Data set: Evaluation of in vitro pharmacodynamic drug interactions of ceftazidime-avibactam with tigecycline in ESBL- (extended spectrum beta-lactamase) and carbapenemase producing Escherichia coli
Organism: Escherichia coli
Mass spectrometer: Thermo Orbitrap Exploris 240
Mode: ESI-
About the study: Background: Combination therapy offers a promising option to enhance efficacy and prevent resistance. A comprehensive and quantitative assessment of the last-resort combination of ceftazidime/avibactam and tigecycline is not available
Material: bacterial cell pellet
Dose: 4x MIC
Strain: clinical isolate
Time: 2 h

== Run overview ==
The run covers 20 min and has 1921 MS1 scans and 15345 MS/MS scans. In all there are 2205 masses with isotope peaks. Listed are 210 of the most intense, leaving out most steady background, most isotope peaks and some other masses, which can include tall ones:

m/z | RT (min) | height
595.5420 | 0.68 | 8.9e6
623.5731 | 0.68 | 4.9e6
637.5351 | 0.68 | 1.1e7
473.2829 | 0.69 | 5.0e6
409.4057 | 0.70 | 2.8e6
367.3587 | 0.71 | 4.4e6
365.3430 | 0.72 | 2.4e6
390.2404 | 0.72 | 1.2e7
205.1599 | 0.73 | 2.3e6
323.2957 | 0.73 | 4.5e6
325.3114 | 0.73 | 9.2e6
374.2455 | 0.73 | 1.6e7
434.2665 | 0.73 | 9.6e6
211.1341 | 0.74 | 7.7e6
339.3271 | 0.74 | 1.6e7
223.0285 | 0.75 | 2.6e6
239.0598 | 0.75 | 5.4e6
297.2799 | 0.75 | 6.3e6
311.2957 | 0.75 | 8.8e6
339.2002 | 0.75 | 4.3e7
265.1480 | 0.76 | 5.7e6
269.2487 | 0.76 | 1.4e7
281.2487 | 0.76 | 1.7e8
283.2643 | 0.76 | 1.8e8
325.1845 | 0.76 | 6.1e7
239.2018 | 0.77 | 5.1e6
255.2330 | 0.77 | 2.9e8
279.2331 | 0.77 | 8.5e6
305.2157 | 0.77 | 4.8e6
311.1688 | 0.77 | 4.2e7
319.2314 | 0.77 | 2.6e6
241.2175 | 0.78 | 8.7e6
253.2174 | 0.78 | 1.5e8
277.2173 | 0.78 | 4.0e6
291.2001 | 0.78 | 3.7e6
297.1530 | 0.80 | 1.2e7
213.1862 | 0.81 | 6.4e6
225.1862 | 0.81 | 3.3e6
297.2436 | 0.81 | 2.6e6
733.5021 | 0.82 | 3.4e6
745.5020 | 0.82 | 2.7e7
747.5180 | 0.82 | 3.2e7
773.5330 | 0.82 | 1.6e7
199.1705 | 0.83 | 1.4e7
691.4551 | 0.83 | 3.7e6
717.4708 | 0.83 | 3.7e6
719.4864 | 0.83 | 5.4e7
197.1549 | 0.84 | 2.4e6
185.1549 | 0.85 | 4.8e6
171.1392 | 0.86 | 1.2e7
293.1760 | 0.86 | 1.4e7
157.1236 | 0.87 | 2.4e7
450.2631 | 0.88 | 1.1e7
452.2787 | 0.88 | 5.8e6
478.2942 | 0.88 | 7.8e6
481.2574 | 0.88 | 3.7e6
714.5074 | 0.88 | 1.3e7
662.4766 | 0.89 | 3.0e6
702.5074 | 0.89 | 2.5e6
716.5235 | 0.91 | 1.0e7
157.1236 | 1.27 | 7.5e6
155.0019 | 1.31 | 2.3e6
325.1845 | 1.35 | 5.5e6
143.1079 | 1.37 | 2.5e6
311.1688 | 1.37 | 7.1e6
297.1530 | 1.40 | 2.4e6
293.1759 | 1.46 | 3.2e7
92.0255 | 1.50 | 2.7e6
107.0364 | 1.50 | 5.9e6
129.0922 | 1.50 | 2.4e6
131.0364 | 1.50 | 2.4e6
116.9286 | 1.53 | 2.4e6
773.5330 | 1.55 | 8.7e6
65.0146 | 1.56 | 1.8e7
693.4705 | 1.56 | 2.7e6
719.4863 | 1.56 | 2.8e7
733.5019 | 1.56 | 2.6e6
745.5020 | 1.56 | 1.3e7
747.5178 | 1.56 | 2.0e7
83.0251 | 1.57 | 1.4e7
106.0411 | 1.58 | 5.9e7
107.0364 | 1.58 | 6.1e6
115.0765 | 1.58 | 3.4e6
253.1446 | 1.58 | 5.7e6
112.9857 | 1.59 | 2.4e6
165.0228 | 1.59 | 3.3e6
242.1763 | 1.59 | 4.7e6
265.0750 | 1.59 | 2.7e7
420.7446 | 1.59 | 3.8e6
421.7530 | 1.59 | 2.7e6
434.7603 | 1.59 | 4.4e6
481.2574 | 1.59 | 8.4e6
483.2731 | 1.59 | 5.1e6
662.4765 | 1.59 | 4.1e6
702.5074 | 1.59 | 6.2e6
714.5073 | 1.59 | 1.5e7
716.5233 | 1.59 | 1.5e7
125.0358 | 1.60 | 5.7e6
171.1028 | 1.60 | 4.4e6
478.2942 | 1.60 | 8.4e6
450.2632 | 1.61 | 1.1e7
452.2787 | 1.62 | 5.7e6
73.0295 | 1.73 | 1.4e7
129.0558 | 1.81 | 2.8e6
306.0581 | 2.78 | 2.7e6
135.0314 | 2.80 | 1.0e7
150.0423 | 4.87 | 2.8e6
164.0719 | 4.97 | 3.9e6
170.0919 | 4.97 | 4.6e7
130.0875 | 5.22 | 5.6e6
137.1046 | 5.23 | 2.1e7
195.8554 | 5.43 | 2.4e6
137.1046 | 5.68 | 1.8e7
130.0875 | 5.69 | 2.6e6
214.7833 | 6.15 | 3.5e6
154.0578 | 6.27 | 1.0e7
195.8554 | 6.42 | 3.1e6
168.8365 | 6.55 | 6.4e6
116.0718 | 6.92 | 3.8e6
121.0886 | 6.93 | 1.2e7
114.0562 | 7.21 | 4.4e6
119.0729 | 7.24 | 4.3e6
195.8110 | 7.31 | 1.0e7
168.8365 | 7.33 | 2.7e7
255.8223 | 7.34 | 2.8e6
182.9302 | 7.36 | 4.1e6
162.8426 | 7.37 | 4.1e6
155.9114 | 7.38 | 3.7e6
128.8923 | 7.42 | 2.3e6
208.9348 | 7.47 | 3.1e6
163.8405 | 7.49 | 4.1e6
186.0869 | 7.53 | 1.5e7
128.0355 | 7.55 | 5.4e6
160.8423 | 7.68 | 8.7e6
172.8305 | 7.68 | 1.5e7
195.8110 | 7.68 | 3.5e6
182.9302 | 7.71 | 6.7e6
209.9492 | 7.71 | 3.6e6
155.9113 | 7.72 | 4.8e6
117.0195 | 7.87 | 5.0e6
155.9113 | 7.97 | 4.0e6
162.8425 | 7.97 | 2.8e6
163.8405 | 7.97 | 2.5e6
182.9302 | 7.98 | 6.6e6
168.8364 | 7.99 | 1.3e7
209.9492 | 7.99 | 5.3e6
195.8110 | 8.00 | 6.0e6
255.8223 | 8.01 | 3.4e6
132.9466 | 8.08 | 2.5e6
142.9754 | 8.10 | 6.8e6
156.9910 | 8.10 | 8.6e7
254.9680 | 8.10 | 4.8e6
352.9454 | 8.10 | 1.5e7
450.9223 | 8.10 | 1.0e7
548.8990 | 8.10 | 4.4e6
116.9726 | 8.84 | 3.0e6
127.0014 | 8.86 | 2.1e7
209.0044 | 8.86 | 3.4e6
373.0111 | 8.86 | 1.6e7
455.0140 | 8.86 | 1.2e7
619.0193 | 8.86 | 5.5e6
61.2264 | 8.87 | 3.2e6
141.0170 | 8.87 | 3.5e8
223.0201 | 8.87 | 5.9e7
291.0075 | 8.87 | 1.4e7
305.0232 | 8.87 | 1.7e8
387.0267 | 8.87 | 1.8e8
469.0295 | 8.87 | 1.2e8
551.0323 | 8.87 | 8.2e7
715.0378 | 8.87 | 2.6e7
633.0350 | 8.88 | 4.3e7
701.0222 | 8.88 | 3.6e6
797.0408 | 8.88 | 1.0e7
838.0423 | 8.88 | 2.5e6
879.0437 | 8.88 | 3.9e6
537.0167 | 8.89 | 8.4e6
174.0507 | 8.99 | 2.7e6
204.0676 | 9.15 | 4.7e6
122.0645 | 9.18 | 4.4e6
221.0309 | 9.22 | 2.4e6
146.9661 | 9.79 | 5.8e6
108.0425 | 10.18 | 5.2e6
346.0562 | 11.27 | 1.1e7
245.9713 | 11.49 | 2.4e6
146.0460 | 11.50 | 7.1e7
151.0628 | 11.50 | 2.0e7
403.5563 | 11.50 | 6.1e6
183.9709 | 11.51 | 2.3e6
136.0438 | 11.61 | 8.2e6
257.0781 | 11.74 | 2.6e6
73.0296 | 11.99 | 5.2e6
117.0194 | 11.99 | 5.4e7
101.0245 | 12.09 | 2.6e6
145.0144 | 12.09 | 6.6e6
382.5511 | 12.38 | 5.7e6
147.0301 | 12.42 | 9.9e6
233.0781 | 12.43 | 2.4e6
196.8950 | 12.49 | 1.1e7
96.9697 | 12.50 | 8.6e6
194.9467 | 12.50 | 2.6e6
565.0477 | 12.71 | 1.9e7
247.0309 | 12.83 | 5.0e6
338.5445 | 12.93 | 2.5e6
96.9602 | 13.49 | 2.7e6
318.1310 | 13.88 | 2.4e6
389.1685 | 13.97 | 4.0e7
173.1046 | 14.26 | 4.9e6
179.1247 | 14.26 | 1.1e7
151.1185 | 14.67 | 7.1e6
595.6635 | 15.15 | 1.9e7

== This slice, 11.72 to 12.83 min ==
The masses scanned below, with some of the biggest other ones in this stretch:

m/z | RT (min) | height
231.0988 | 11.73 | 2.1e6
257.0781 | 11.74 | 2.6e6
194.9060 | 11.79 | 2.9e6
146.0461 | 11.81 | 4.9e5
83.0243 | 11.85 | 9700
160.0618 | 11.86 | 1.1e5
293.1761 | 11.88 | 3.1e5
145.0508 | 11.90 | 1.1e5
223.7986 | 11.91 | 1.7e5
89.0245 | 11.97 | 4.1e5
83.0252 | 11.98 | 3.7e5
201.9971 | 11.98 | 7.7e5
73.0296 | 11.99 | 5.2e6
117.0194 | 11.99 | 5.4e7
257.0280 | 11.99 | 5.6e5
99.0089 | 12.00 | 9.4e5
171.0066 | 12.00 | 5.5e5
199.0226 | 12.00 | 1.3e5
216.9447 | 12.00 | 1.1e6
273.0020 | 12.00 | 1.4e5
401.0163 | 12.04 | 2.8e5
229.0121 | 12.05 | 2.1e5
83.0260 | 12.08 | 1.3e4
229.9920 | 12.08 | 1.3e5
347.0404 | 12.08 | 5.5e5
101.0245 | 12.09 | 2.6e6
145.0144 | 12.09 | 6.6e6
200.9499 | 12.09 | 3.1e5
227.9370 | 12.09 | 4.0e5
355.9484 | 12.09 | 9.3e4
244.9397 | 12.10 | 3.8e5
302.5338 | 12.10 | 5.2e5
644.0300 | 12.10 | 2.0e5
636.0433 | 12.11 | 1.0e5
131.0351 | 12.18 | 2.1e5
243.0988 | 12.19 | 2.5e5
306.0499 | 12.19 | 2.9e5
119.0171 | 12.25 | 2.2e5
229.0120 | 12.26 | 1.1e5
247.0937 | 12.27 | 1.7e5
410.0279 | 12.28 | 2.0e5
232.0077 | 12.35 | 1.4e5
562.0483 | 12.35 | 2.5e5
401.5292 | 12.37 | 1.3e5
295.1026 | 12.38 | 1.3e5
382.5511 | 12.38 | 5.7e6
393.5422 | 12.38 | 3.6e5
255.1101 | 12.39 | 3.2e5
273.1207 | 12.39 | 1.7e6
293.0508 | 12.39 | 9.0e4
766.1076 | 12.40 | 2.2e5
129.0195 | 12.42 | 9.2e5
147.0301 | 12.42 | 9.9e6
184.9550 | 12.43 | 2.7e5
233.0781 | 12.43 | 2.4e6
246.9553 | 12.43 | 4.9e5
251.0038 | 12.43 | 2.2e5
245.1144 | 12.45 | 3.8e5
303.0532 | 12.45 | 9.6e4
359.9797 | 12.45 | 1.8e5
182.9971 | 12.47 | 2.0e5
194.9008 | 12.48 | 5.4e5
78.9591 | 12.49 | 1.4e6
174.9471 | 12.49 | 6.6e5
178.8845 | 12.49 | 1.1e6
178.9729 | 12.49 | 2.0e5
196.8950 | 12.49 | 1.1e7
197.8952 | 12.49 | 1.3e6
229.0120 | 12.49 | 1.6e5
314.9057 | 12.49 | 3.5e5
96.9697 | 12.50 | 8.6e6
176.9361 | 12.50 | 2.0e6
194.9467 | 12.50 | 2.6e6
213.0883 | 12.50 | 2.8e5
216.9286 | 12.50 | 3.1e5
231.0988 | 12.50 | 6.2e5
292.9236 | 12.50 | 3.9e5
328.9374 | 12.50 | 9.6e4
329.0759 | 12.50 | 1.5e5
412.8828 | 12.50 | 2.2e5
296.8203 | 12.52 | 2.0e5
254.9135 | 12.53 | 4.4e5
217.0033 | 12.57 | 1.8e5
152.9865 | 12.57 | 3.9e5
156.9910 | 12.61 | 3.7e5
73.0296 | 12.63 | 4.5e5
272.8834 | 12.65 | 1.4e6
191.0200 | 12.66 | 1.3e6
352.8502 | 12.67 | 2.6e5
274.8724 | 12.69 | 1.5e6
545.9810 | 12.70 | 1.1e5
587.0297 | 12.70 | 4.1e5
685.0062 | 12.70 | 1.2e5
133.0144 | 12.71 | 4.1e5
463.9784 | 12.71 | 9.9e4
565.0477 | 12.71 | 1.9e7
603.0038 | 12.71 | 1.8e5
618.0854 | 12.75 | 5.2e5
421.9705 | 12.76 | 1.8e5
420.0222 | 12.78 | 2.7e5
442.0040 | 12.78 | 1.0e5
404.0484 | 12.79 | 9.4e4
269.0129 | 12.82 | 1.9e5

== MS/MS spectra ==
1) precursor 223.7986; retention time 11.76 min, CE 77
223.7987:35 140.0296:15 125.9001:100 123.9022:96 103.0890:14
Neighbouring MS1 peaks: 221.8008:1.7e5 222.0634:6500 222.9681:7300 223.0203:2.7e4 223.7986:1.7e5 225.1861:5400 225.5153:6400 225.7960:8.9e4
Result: Likely inorganic or metal-containing ion. A better scan would help confirm this. Estimated probability 0.78.

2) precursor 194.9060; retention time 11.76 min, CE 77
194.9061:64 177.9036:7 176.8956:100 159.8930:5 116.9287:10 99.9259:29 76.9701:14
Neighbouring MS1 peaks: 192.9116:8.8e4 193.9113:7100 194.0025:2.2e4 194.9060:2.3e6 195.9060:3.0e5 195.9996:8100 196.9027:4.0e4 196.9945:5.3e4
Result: Likely inorganic or metal-containing ion. Estimated probability 0.80.

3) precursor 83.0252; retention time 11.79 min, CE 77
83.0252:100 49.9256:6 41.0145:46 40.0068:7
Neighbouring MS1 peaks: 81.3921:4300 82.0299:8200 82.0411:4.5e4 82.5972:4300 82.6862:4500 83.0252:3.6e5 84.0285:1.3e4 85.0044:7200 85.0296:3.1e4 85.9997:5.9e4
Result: The ion is C3H3N2O-. Estimated probability 1.00.
Candidates for C3H4N2O [M-H]-, with the chance of each:
1,3-Dihydroimidazol-2-one, O=c1[nH]cc[nH]1, p=28%
4H-1,3-oxazol-5-imine, N=C1CN=CO1, p=4%
Cyanoacetamide, N#CCC(N)=O, p=3%
not listed, p=65%

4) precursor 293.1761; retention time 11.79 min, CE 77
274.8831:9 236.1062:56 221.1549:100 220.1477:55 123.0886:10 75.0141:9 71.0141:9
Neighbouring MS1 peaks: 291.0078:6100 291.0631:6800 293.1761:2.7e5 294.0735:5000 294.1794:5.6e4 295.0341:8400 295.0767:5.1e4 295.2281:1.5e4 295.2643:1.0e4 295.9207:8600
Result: Precursor ion composition C17H25O4-; no structure assigned.
Fragment ions:
236.1062 = C13H16O4-•
221.1549 = C14H21O2-
220.1477 = C14H20O2-•
71.0141 = C3H3O2-

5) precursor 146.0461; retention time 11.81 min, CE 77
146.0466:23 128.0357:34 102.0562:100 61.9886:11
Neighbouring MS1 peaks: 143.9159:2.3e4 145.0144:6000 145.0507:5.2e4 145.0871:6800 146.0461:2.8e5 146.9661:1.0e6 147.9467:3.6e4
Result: The ion is C5H8NO4-. Estimated probability 1.00. Likely class: Carboxylic acids and derivatives.
Fragment ions:
146.0466 = precursor
128.0357 = C5H6NO3-
102.0562 = C4H8NO2-

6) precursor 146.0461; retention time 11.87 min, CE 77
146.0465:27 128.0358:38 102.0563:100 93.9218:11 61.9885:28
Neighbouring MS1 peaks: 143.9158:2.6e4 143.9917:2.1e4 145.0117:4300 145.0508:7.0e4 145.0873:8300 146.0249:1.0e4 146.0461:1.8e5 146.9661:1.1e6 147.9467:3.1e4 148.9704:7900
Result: The ion is C5H8NO4-. Estimated probability 1.00. Likely class: Carboxylic acids and derivatives.
Fragment ions:
146.0465 = precursor
128.0358 = C5H6NO3-
102.0563 = C4H8NO2-

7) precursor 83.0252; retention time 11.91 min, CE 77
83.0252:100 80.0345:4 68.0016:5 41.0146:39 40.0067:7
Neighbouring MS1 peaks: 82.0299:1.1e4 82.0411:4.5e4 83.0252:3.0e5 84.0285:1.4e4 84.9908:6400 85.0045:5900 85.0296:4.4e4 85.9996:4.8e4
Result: Likely formula C3H4N2O ([M-H]-, ion C3H3N2O-). Estimated probability 0.99.
Fragment ions:
83.0252 = precursor
68.0016 = C2N2O-•
Candidates for C3H4N2O [M-H]-, with the chance of each:
N-cyanoacetamide, CC(=O)NC#N, p=43%
not listed, p=57%

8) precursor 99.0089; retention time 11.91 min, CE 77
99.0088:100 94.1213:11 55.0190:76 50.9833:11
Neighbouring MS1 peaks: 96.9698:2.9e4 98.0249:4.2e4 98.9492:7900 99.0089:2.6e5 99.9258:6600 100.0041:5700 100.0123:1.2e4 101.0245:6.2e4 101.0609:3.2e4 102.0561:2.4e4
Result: Likely formula C4H4O3 ([M-H]-, ion C4H3O3-). Estimated probability 0.98.
Fragment ions:
99.0088 = precursor
55.0190 = C3H3O-
Candidates for C4H4O3 [M-H]-, with the chance of each:
Succinic anhydride, O=C1CCC(=O)O1, p=8%
2-hydroxybuta-2,3-dienoic acid, C=C=C(O)C(=O)O, p=7%
4-oxobut-3-enoic acid, O=C=CCC(=O)O, p=3%
not listed, p=82%

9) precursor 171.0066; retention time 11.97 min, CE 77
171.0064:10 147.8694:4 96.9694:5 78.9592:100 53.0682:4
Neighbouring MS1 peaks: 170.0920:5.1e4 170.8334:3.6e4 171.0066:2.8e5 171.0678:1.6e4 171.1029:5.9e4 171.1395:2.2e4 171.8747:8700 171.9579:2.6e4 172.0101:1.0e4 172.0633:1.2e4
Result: Likely formula C3H9O6P ([M-H]-, ion C3H8O6P-). Estimated probability 0.99.
Fragment ions:
171.0064 = precursor
96.9694 = H2O4P-
78.9592 = O3P-
Candidates for C3H9O6P [M-H]-, with the chance of each:
Glycerol 3-phosphate, O=P(O)(O)OCC(O)CO, p=41%
Glycerol 2-phosphate, O=P(O)(O)OC(CO)CO, p=15%
1,1-dihydroxypropan-2-yl dihydrogen phosphate, CC(OP(=O)(O)O)C(O)O, p=7%
not listed, p=37%

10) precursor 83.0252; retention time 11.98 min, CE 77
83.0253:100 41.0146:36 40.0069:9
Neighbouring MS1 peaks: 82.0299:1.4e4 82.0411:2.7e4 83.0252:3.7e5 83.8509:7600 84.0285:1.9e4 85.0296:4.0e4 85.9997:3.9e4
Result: Likely formula C3H4N2O ([M-H]-, ion C3H3N2O-). Estimated probability 0.98.
Candidates for C3H4N2O [M-H]-, with the chance of each:
N-cyanoacetamide, CC(=O)NC#N, p=45%
not listed, p=55%

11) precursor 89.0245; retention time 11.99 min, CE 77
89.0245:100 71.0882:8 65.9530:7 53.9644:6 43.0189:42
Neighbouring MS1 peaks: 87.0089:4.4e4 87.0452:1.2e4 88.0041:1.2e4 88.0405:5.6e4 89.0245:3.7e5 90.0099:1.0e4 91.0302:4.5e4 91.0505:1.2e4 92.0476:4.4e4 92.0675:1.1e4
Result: The ion is C3H5O3-. Estimated probability 1.00.
Fragment ions:
89.0245 = precursor
43.0189 = C2H3O-

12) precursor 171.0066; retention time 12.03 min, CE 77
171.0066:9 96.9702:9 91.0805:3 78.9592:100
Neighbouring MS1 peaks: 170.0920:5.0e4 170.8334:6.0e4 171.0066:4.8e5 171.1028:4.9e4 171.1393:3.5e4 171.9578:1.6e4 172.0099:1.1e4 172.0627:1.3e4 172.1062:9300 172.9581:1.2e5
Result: Likely formula C3H9O6P ([M-H]-, ion C3H8O6P-). Estimated probability 0.92.
Fragment ions:
171.0066 = precursor
96.9702 = H2O4P-
78.9592 = O3P-
Candidates for C3H9O6P [M-H]-, with the chance of each:
Glycerol 2-phosphate, O=P(O)(O)OC(CO)CO, p=36%
Glycerol 3-phosphate, O=P(O)(O)OCC(O)CO, p=15%
1,1-dihydroxypropan-2-yl dihydrogen phosphate, CC(OP(=O)(O)O)C(O)O, p=14%
not listed, p=35%

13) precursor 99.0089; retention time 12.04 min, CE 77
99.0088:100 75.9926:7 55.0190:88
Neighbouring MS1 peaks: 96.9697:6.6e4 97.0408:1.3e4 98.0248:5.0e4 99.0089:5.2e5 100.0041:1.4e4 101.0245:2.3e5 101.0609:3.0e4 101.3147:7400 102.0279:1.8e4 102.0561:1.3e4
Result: Likely formula C4H4O3 ([M-H]-, ion C4H3O3-). Estimated probability 0.96.
Fragment ions:
99.0088 = precursor
55.0190 = C3H3O-
Candidates for C4H4O3 [M-H]-, with the chance of each:
Succinic anhydride, O=C1CCC(=O)O1, p=8%
O=C(O)C1=CC1O (in silico), p=3%
not listed, p=89%

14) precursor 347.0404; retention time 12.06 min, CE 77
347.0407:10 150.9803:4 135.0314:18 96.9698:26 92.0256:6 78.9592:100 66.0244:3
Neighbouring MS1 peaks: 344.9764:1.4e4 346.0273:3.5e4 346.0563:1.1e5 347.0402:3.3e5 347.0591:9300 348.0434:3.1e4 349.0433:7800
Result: Level 2: Inosine-5'-monophosphate | C10H13N4O8P | [M-H]- | O=c1nc[nH]c2c1ncn2C1OC(COP(=O)(O)O)C(O)C1O. Compound class: Nucleosides, nucleotides, and analogues / Purine nucleotides.
Fragment ions:
347.0407 = precursor
150.9803 = C3H4O5P-
135.0314 = C5H3N4O- (*n1cnc2c(=O)nc[nH]c21)
96.9698 = H2O4P- dihydrogen phosphate
92.0256 = C4H2N3-
78.9592 = O3P- metaphosphate

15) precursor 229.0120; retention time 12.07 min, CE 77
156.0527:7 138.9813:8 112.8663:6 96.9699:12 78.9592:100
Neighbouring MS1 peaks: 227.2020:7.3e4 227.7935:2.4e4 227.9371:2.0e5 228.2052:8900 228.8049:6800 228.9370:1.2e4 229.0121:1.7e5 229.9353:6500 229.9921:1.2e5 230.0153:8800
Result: Likely formula C5H11O8P ([M-H]-, ion C5H10O8P-). Estimated probability 0.99.
Fragment ions:
138.9813 = C2H4O5P-
96.9699 = H2O4P-
78.9592 = O3P-

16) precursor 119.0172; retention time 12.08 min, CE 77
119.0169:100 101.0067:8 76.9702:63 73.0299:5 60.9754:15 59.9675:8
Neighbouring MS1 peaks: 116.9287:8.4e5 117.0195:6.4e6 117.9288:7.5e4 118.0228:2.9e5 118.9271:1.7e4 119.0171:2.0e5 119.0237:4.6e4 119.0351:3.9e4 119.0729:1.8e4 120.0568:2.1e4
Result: Ion formula probably C4H7O2S-. Estimated probability 0.51. Likely class: Sulfonyls.
Fragment ions:
119.0169 = precursor
101.0067 = C4H5OS-
76.9702 = CHO2S-
73.0299 = C3H5O2-
60.9754 = CHOS-

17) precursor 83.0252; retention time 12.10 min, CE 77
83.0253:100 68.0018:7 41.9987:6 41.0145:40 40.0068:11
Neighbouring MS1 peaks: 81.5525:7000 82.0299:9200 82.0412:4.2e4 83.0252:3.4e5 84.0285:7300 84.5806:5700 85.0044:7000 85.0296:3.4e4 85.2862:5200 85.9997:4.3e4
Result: Likely formula C3H4N2O ([M-H]-, ion C3H3N2O-). Estimated probability 0.99.
Fragment ions:
83.0253 = precursor
68.0018 = C2N2O-•
41.9987 = CNO-
Candidates for C3H4N2O [M-H]-, with the chance of each:
N-cyanoacetamide, CC(=O)NC#N, p=43%
not listed, p=57%

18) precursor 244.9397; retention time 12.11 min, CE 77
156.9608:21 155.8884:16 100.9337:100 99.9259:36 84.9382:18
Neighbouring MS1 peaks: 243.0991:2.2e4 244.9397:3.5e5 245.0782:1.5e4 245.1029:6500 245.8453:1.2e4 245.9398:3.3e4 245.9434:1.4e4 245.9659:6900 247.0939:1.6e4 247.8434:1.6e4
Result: Likely inorganic or metal-containing ion. Estimated probability 0.65.

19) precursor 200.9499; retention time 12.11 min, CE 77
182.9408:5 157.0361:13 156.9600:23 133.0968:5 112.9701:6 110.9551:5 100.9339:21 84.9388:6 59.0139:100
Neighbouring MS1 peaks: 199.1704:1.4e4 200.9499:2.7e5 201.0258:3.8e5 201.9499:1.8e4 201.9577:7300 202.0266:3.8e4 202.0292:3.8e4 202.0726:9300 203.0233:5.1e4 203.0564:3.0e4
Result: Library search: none. No formula scored well. The spectrum may be mixed.

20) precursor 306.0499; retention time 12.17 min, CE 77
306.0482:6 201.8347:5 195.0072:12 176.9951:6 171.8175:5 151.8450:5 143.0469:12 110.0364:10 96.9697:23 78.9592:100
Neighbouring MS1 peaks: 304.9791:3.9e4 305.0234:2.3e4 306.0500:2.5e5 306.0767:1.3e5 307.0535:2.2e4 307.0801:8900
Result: 2'-deoxycytidine 5'-monophosphate, C9H14N3O7P, [M-H]-, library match (level 2). SMILES Nc1ccn(C2CC(O)C(COP(=O)(O)O)O2)c(=O)n1.
Fragment ions:
306.0482 = precursor
195.0072 = C5H8O6P- (*C1CC(O)C(COP(=O)(O)O)O1)
110.0364 = C4H4N3O- (*n1ccc(N)nc1=O)
96.9697 = H2O4P- dihydrogen phosphate
78.9592 = O3P- metaphosphate

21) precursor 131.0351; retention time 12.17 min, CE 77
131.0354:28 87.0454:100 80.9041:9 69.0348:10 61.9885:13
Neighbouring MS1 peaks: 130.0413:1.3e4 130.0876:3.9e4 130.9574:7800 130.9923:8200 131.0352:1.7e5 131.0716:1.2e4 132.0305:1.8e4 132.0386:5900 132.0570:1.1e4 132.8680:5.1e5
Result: The ion is C5H7O4-. Estimated probability 1.00.
Fragment ions:
131.0354 = precursor
87.0454 = C4H7O2-
69.0348 = C4H5O-

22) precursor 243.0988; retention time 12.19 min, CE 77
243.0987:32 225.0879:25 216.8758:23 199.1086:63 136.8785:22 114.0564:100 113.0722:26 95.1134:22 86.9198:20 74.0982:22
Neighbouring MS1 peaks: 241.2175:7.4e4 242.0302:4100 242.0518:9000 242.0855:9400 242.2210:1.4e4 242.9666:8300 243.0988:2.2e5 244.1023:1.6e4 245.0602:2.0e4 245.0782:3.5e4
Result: Likely formula C10H16N2O5 ([M-H]-, ion C10H15N2O5-). Estimated probability 0.94. Likely class: Carboxylic acids and derivatives.
Fragment ions:
243.0987 = precursor
225.0879 = C10H13N2O4-
199.1086 = C9H15N2O3-
114.0564 = C5H8NO2-
113.0722 = C5H9N2O-
74.0982 = C4H12N-
Candidates for C10H16N2O5 [M-H]-, with the chance of each:
Prolylglutamic acid, O=C(O)CCC(NC(=O)C1CCCN1)C(=O)O, p=48%
not listed, p=52%

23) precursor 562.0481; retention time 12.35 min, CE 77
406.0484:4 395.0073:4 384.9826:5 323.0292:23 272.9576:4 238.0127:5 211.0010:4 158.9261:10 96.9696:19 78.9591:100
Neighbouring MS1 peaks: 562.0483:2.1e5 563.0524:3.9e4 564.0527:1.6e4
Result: Likely formula C15H23N3O16P2 ([M-H]-, ion C15H22N3O16P2-). Estimated probability 0.98. Likely class: Pyrimidine nucleotides.
Fragment ions:
323.0292 = C9H12N2O9P-
238.0127 = C6H9NO7P-
211.0010 = C5H8O7P-
96.9696 = H2O4P-
78.9591 = O3P-
Candidates for C15H23N3O16P2 [M-H]-, with the chance of each:
UDP-4-deoxy-4-formamido-arabinopyranose, O=CNC1COC(OP(=O)(O)OP(=O)(O)OCC2OC(n3ccc(=O)[nH]c3=O)C(O)C2O)C(O)C1O, p=15%
not listed, p=85%

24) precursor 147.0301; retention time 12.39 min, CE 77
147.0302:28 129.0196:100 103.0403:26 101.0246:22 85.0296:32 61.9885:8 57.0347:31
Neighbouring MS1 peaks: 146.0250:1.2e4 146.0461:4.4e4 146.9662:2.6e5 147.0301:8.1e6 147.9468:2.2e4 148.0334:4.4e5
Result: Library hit: 2-Hydroxyglutaric acid; C5H8O5; [M-H]-; O=C(O)CCC(O)C(=O)O. Alternative with the same formula: 3-Hydroxyglutaric acid (O=C(O)CC(O)CC(=O)O).
Fragment ions:
147.0302 = precursor
129.0196 = C5H5O4-
103.0403 = C4H7O3-
101.0246 = C4H5O3-
85.0296 = C4H5O2-
57.0347 = C3H5O-

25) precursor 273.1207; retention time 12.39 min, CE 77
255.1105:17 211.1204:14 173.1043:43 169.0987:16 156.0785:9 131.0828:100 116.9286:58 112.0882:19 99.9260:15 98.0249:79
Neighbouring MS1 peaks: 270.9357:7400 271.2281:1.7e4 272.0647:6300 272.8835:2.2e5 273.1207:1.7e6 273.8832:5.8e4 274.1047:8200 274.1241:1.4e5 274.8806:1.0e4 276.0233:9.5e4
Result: Likely formula C10H18N4O5 ([M-H]-, ion C10H17N4O5-). Estimated probability 0.99. Likely class: Carboxylic acids and derivatives.
Fragment ions:
255.1105 = C10H15N4O4-
211.1204 = C9H15N4O2-
173.1043 = C6H13N4O2-
169.0987 = C8H13N2O2-
156.0785 = C6H10N3O2-
131.0828 = C5H11N2O2-
112.0882 = C5H10N3-
98.0249 = C4H4NO2-
Candidates for C10H18N4O5 [M-H]-, with the chance of each:
5-carbamimidamido-2-(3-carboxypropanoylamino)pentanoic acid, NC(N)=NCCCC(NC(=O)CCC(=O)O)C(=O)O, p=37%
not listed, p=63%

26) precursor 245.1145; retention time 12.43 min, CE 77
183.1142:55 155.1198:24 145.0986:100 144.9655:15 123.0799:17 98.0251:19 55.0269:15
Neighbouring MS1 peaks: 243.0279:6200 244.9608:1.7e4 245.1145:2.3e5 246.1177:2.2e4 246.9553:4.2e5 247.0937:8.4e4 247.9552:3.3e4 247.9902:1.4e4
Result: Likely formula C10H18N2O5 ([M-H]-, ion C10H17N2O5-). Estimated probability 0.98. Likely class: Carboxylic acids and derivatives.
Fragment ions:
183.1142 = C9H15N2O2-
155.1198 = C8H15N2O-
145.0986 = C6H13N2O2-
98.0251 = C4H4NO2-
Candidates for C10H18N2O5 [M-H]-, with the chance of each:
6-amino-2-(3-carboxypropanoylamino)hexanoic acid, NCCCCC(NC(=O)CCC(=O)O)C(=O)O, p=35%
not listed, p=65%

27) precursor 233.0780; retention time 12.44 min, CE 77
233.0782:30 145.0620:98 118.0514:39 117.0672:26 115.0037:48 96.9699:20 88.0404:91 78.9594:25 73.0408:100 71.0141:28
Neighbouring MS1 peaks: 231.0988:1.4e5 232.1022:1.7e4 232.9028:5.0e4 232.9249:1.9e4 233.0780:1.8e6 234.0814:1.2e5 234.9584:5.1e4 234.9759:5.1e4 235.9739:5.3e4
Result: The ion is C8H13N2O6-. Estimated probability 1.00. Likely class: Carboxylic acids and derivatives.
Fragment ions:
233.0782 = precursor
145.0620 = C5H9N2O3-
118.0514 = C4H8NO3-
117.0672 = C4H9N2O2-
115.0037 = C4H3O4-
88.0404 = C3H6NO2-
73.0408 = C2H5N2O-
71.0141 = C3H3O2-

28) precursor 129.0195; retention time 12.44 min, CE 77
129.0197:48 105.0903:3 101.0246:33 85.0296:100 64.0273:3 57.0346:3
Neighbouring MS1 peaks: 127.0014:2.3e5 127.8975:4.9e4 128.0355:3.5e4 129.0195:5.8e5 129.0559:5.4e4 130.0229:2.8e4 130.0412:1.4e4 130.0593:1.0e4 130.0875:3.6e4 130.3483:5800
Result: Appears at about the same time as scan 24, and together they fit one molecule, C5H8O5, as [M-H]- there and [M-H-H2O]- here. That would make the ion C5H5O4-.
Fragment ions:
129.0197 = precursor
101.0246 = C4H5O3-
85.0296 = C4H5O2-

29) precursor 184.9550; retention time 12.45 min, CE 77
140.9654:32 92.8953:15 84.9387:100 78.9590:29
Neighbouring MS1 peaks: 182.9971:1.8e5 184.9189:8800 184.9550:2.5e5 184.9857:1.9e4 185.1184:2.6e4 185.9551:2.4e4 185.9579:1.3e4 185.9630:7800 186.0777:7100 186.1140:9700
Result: Likely inorganic or metal-containing ion. Estimated probability 0.65.

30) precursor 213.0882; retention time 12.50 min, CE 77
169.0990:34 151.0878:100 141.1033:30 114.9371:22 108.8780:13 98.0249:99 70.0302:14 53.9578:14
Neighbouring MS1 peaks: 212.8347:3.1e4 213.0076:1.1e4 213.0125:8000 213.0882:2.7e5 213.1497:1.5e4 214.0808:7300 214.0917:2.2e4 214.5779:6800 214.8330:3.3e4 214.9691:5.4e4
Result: Likely formula C9H14N2O4 ([M-H]-, ion C9H13N2O4-). Estimated probability 0.91. Likely class: Carboxylic acids and derivatives.
Fragment ions:
169.0990 = C8H13N2O2-
151.0878 = C8H11N2O-
141.1033 = C7H13N2O-
98.0249 = C4H4NO2-
70.0302 = C3H4NO-
Candidates for C9H14N2O4 [M-H]-, with the chance of each:
5-amino-2-(2,5-dioxopyrrolidin-1-yl)pentanoic acid, NCCCC(C(=O)O)N1C(=O)CCC1=O, p=29%
4-oxo-4-[(2-oxopiperidin-3-yl)amino]butanoic acid, O=C(O)CCC(=O)NC1CCCNC1=O, p=16%
5-amino-2-[[(E)-4-oxobut-2-enoyl]amino]pentanoic acid, NCCCC(NC(=O)C=CC=O)C(=O)O, p=5%
not listed, p=50%

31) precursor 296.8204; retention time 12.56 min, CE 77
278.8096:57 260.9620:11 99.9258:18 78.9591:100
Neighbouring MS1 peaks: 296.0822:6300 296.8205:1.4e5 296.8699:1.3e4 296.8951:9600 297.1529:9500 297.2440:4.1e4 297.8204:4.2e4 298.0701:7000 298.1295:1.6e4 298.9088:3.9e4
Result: Likely inorganic or metal-containing ion. Estimated probability 0.80.

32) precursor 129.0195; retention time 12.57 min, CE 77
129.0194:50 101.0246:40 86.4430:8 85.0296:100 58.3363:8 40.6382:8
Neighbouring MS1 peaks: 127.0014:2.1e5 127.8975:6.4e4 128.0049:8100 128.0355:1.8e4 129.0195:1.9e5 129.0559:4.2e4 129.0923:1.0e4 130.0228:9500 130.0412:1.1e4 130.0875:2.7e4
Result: Comes out with scan 24, and the two masses fit one molecule, C5H8O5, as [M-H]- there and [M-H-H2O]- here. The ion is then C5H5O4-.
Fragment ions:
129.0194 = precursor
101.0246 = C4H5O3-
85.0296 = C4H5O2-
Candidates for C5H6O4 [M-H]-, with the chance of each:
2,5-dioxopentanoic acid, O=CCCC(=O)C(=O)O, p=10%
Acetylpyruvic acid, CC(=O)CC(=O)C(=O)O, p=4%
not listed, p=86%

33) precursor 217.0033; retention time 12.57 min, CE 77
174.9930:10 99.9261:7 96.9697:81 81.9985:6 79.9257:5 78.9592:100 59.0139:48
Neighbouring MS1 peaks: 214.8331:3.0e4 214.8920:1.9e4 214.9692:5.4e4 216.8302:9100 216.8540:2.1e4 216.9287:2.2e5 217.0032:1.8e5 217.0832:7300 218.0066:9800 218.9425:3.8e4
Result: Likely inorganic or metal-containing ion. A better scan would help confirm this. Estimated probability 0.78. The spectrum may be mixed.

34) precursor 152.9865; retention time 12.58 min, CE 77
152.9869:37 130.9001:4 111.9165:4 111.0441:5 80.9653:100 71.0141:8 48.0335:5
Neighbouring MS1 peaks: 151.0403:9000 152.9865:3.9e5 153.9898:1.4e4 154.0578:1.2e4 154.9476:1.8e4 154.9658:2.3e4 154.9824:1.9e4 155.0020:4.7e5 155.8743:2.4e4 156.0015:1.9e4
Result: Likely formula C3H6O5S ([M-H]-, ion C3H5O5S-). Estimated probability 0.87.
Fragment ions:
152.9869 = precursor
80.9653 = HO3S-
71.0141 = C3H3O2-
Candidates for C3H6O5S [M-H]-, with the chance of each:
3-Sulfopropanoic acid, O=C(O)CCS(=O)(=O)O, p=18%
1,1-dihydroxyprop-2-ene-1-sulfonic acid, C=CC(O)(O)S(=O)(=O)O, p=10%
1,2-dihydroxyprop-1-ene-1-sulfonic acid, CC(O)=C(O)S(=O)(=O)O, p=5%
3-sulfolactaldehyde, O=CC(O)CS(=O)(=O)O, p=4%
not listed, p=63%

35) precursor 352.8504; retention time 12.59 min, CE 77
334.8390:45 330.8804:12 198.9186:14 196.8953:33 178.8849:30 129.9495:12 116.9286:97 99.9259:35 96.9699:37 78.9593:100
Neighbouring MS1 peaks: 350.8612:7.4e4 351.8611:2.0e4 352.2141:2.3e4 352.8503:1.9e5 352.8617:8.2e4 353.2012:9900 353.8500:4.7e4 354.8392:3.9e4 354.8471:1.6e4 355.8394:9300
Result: Likely inorganic or metal-containing ion. Estimated probability 0.80.

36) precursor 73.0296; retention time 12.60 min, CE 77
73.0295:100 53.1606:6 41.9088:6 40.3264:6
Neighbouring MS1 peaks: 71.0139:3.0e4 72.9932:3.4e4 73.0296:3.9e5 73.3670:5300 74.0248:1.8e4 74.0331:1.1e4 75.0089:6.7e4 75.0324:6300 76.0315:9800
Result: The ion is C3H5O2-. A better scan would help confirm this.

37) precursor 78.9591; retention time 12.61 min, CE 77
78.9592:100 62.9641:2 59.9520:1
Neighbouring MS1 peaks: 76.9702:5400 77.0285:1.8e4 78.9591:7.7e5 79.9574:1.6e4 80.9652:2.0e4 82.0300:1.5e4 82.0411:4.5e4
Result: Ion formula probably CClO2-. A better scan would help confirm this.

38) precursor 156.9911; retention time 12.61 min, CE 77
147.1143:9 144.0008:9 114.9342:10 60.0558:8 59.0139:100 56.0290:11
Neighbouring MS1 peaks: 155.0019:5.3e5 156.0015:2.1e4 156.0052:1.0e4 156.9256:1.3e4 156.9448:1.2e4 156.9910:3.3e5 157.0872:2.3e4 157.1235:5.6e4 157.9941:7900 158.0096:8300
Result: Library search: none. No formula scored well. Mass differences fit H3PO4 to 59.0139.

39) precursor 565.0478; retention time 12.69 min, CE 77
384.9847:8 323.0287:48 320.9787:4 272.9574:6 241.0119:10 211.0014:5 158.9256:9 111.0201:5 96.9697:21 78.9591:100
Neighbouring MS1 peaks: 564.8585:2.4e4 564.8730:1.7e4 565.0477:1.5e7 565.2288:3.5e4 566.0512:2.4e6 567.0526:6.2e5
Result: Neutral formula C15H24N2O17P2 ([M-H]-); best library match Uridine diphosphate glucose, SMILES O=c1ccn(C2OC(COP(=O)(O)OP(=O)(O)OC3OC(CO)C(O)C(O)C3O)C(O)C2O)c(=O)[nH]1. Stereochemistry is not determined.
Fragment ions:
384.9847 = C9H11N2O11P2-
323.0287 = C9H12N2O9P-
320.9787 = C6H11O11P2-
272.9574 = C5H7O9P2-
241.0119 = C6H10O8P-
211.0014 = C5H8O7P-
111.0201 = C4H3N2O2-
96.9697 = H2O4P-
78.9591 = O3P-

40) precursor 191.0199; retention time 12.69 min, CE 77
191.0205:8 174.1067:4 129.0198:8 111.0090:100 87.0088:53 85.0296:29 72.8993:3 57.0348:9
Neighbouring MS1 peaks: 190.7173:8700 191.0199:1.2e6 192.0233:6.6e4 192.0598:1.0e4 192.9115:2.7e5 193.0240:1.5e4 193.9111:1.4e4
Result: C6H8O7, seen as [M-H]-. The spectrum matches Citric acid, O=C(O)CC(O)(CC(=O)O)C(=O)O (MSI level 2). Compound class: Organic acids and derivatives > Carboxylic acids and derivatives.
Fragment ions:
191.0205 = precursor
129.0198 = C5H5O4-
111.0090 = C5H3O3-
87.0088 = C3H3O3-
85.0296 = C4H5O2-
57.0348 = C3H5O-

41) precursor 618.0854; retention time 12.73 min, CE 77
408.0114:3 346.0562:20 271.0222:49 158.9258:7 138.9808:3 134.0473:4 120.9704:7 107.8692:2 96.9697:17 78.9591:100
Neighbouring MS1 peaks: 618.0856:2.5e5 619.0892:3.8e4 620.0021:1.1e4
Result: The ion is C17H26N5O16P2-. Estimated probability 1.00. Likely class: Purine nucleotides.
Fragment ions:
120.9704 = C2H2O4P-
96.9697 = H2O4P-
78.9591 = O3P-

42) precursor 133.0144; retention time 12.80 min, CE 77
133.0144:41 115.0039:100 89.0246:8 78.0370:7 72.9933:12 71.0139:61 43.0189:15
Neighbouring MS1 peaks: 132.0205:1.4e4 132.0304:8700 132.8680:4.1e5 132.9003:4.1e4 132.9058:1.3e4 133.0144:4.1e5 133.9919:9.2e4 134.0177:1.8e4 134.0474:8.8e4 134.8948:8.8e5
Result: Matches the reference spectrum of Malic acid. Formula C4H6O5, ion [M-H]-, structure O=C(O)CC(O)C(=O)O. Belongs to Organic acids and derivatives / Hydroxy acids and derivatives.
Fragment ions:
133.0144 = precursor
115.0039 = C4H3O4-
89.0246 = C3H5O3-
72.9933 = C2HO3-
71.0139 = C3H3O2-
43.0189 = C2H3O-

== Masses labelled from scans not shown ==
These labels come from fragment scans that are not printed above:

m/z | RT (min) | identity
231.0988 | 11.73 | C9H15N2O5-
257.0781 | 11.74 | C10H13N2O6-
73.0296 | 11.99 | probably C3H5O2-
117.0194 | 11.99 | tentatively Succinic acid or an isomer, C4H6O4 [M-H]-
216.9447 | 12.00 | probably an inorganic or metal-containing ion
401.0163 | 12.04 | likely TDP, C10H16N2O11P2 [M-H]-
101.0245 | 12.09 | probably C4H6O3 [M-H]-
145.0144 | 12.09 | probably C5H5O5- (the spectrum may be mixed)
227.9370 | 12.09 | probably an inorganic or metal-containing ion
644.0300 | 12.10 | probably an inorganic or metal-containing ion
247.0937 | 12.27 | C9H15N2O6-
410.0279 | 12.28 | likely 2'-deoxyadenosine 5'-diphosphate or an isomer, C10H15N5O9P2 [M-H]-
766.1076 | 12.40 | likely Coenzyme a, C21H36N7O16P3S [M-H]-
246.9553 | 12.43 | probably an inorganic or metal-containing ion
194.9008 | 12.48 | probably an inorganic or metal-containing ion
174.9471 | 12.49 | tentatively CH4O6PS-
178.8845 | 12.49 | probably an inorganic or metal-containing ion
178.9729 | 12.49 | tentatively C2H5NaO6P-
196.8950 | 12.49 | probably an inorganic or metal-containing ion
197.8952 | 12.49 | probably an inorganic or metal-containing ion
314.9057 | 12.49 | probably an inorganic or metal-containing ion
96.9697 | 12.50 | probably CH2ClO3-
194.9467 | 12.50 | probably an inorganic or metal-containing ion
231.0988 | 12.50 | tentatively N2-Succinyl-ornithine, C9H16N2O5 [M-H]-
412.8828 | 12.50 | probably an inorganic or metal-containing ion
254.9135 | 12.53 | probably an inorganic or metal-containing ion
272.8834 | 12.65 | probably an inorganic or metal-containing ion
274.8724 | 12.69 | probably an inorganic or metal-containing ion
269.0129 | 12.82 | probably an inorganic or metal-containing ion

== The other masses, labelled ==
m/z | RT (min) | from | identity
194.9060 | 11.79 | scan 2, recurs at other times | probably an inorganic or metal-containing ion (perhaps background, or a peak's tail)
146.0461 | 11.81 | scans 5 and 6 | C5H8NO4-
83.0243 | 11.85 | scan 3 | C3H3N2O-
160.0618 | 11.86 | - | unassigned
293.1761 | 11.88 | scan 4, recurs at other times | C17H25O4- (perhaps background, or a peak's tail)
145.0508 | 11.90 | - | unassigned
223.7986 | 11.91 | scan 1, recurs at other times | probably an inorganic or metal-containing ion (perhaps background, or a peak's tail)
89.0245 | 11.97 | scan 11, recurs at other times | C3H5O3- (perhaps background, or a peak's tail)
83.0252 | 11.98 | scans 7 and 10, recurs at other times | probably C3H4N2O [M-H]- (perhaps background, or a peak's tail)
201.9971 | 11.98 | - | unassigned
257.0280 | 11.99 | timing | probably [2M+Na-2H]- of the molecule that gives 117.0194 (tentatively Succinic acid or an isomer)
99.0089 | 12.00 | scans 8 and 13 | probably C4H4O3 [M-H]-
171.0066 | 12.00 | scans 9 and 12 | probably C3H9O6P [M-H]-
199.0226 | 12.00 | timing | probably [M-H+CH3COONa]- of the molecule that gives 117.0194 (tentatively Succinic acid or an isomer)
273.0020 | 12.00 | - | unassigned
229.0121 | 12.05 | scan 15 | probably C5H11O8P [M-H]-
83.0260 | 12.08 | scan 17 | probably C3H4N2O [M-H]-
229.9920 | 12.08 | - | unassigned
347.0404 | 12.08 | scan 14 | putatively Inosine-5'-monophosphate, C10H13N4O8P [M-H]-
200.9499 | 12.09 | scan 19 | unassigned
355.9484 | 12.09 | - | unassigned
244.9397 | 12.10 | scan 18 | probably an inorganic or metal-containing ion
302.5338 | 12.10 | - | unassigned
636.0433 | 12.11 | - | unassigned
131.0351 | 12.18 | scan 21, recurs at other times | C5H7O4- (perhaps background, or a peak's tail)
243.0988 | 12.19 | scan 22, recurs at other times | probably C10H16N2O5 [M-H]- (perhaps background, or a peak's tail)
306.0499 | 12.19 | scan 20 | putatively 2'-deoxycytidine 5'-monophosphate, C9H14N3O7P [M-H]-
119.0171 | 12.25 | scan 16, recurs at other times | tentatively C4H7O2S- (perhaps background, or a peak's tail)
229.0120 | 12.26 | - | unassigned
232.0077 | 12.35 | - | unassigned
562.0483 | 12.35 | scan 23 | probably C15H23N3O16P2 [M-H]-
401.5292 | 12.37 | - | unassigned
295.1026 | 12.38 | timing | probably [M+Na-2H]- of the molecule that gives 273.1207 (C10H18N4O5)
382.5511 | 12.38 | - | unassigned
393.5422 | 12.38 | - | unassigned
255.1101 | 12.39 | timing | probably [M-H-H2O]- of the molecule that gives 273.1207 (C10H18N4O5)
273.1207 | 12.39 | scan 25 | probably C10H18N4O5 [M-H]-
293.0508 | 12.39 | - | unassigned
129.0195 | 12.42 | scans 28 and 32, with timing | probably [M-H-H2O]- of the molecule that gives 147.0301 (putatively 2-Hydroxyglutaric acid or an isomer)
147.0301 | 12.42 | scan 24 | putatively 2-Hydroxyglutaric acid or an isomer, C5H8O5 [M-H]-
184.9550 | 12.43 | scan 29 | probably an inorganic or metal-containing ion
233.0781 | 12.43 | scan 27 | C8H13N2O6-
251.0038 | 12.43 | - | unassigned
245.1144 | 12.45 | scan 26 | probably C10H18N2O5 [M-H]-
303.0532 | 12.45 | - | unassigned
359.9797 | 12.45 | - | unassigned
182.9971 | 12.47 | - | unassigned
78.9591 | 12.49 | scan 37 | tentatively CClO2-
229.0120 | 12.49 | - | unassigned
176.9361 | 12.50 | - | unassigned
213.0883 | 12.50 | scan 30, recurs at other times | probably C9H14N2O4 [M-H]- (perhaps background, or a peak's tail)
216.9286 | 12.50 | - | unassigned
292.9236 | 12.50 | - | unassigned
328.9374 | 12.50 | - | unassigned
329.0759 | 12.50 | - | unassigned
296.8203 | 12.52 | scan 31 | probably an inorganic or metal-containing ion
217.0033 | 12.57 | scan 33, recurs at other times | probably an inorganic or metal-containing ion (perhaps background, or a peak's tail)
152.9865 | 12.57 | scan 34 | probably C3H6O5S [M-H]-
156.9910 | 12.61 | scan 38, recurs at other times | unassigned (perhaps background, or a peak's tail)
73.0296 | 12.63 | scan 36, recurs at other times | probably C3H5O2- (perhaps background, or a peak's tail)
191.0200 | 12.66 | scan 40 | putatively Citric acid, C6H8O7 [M-H]-
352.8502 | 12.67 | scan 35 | probably an inorganic or metal-containing ion
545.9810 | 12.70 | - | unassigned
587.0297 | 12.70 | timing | probably [M+Na-2H]- of the molecule that gives 565.0477 (putatively Uridine diphosphate glucose or an isomer)
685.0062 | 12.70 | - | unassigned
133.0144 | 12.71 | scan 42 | putatively Malic acid, C4H6O5 [M-H]-
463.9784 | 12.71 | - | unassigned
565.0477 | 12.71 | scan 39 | putatively Uridine diphosphate glucose or an isomer, C15H24N2O17P2 [M-H]-
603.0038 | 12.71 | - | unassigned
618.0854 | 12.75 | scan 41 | C17H26N5O16P2-
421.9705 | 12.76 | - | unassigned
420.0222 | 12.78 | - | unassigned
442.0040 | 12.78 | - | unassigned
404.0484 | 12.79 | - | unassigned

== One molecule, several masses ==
- At 11.99 min, 3 masses probably come from one molecule, tentatively Succinic acid or an isomer (C4H6O4): 117.0194 [M-H]-, 199.0226 [M-H+CH3COONa]- and 257.0280 [2M+Na-2H]-.
- At 12.39 min, 3 masses probably come from one molecule, C10H18N4O5: 273.1207 [M-H]-, 295.1026 [M+Na-2H]- and 255.1101 [M-H-H2O]-.
- At 12.42 min, 2 masses probably come from one molecule, putatively 2-Hydroxyglutaric acid or an isomer (C5H8O5): 147.0301 [M-H]- and 129.0195 [M-H-H2O]-.
- At 12.71 min, 2 masses probably come from one molecule, putatively Uridine diphosphate glucose or an isomer (C15H24N2O17P2): 565.0477 [M-H]- and 587.0297 [M+Na-2H]-.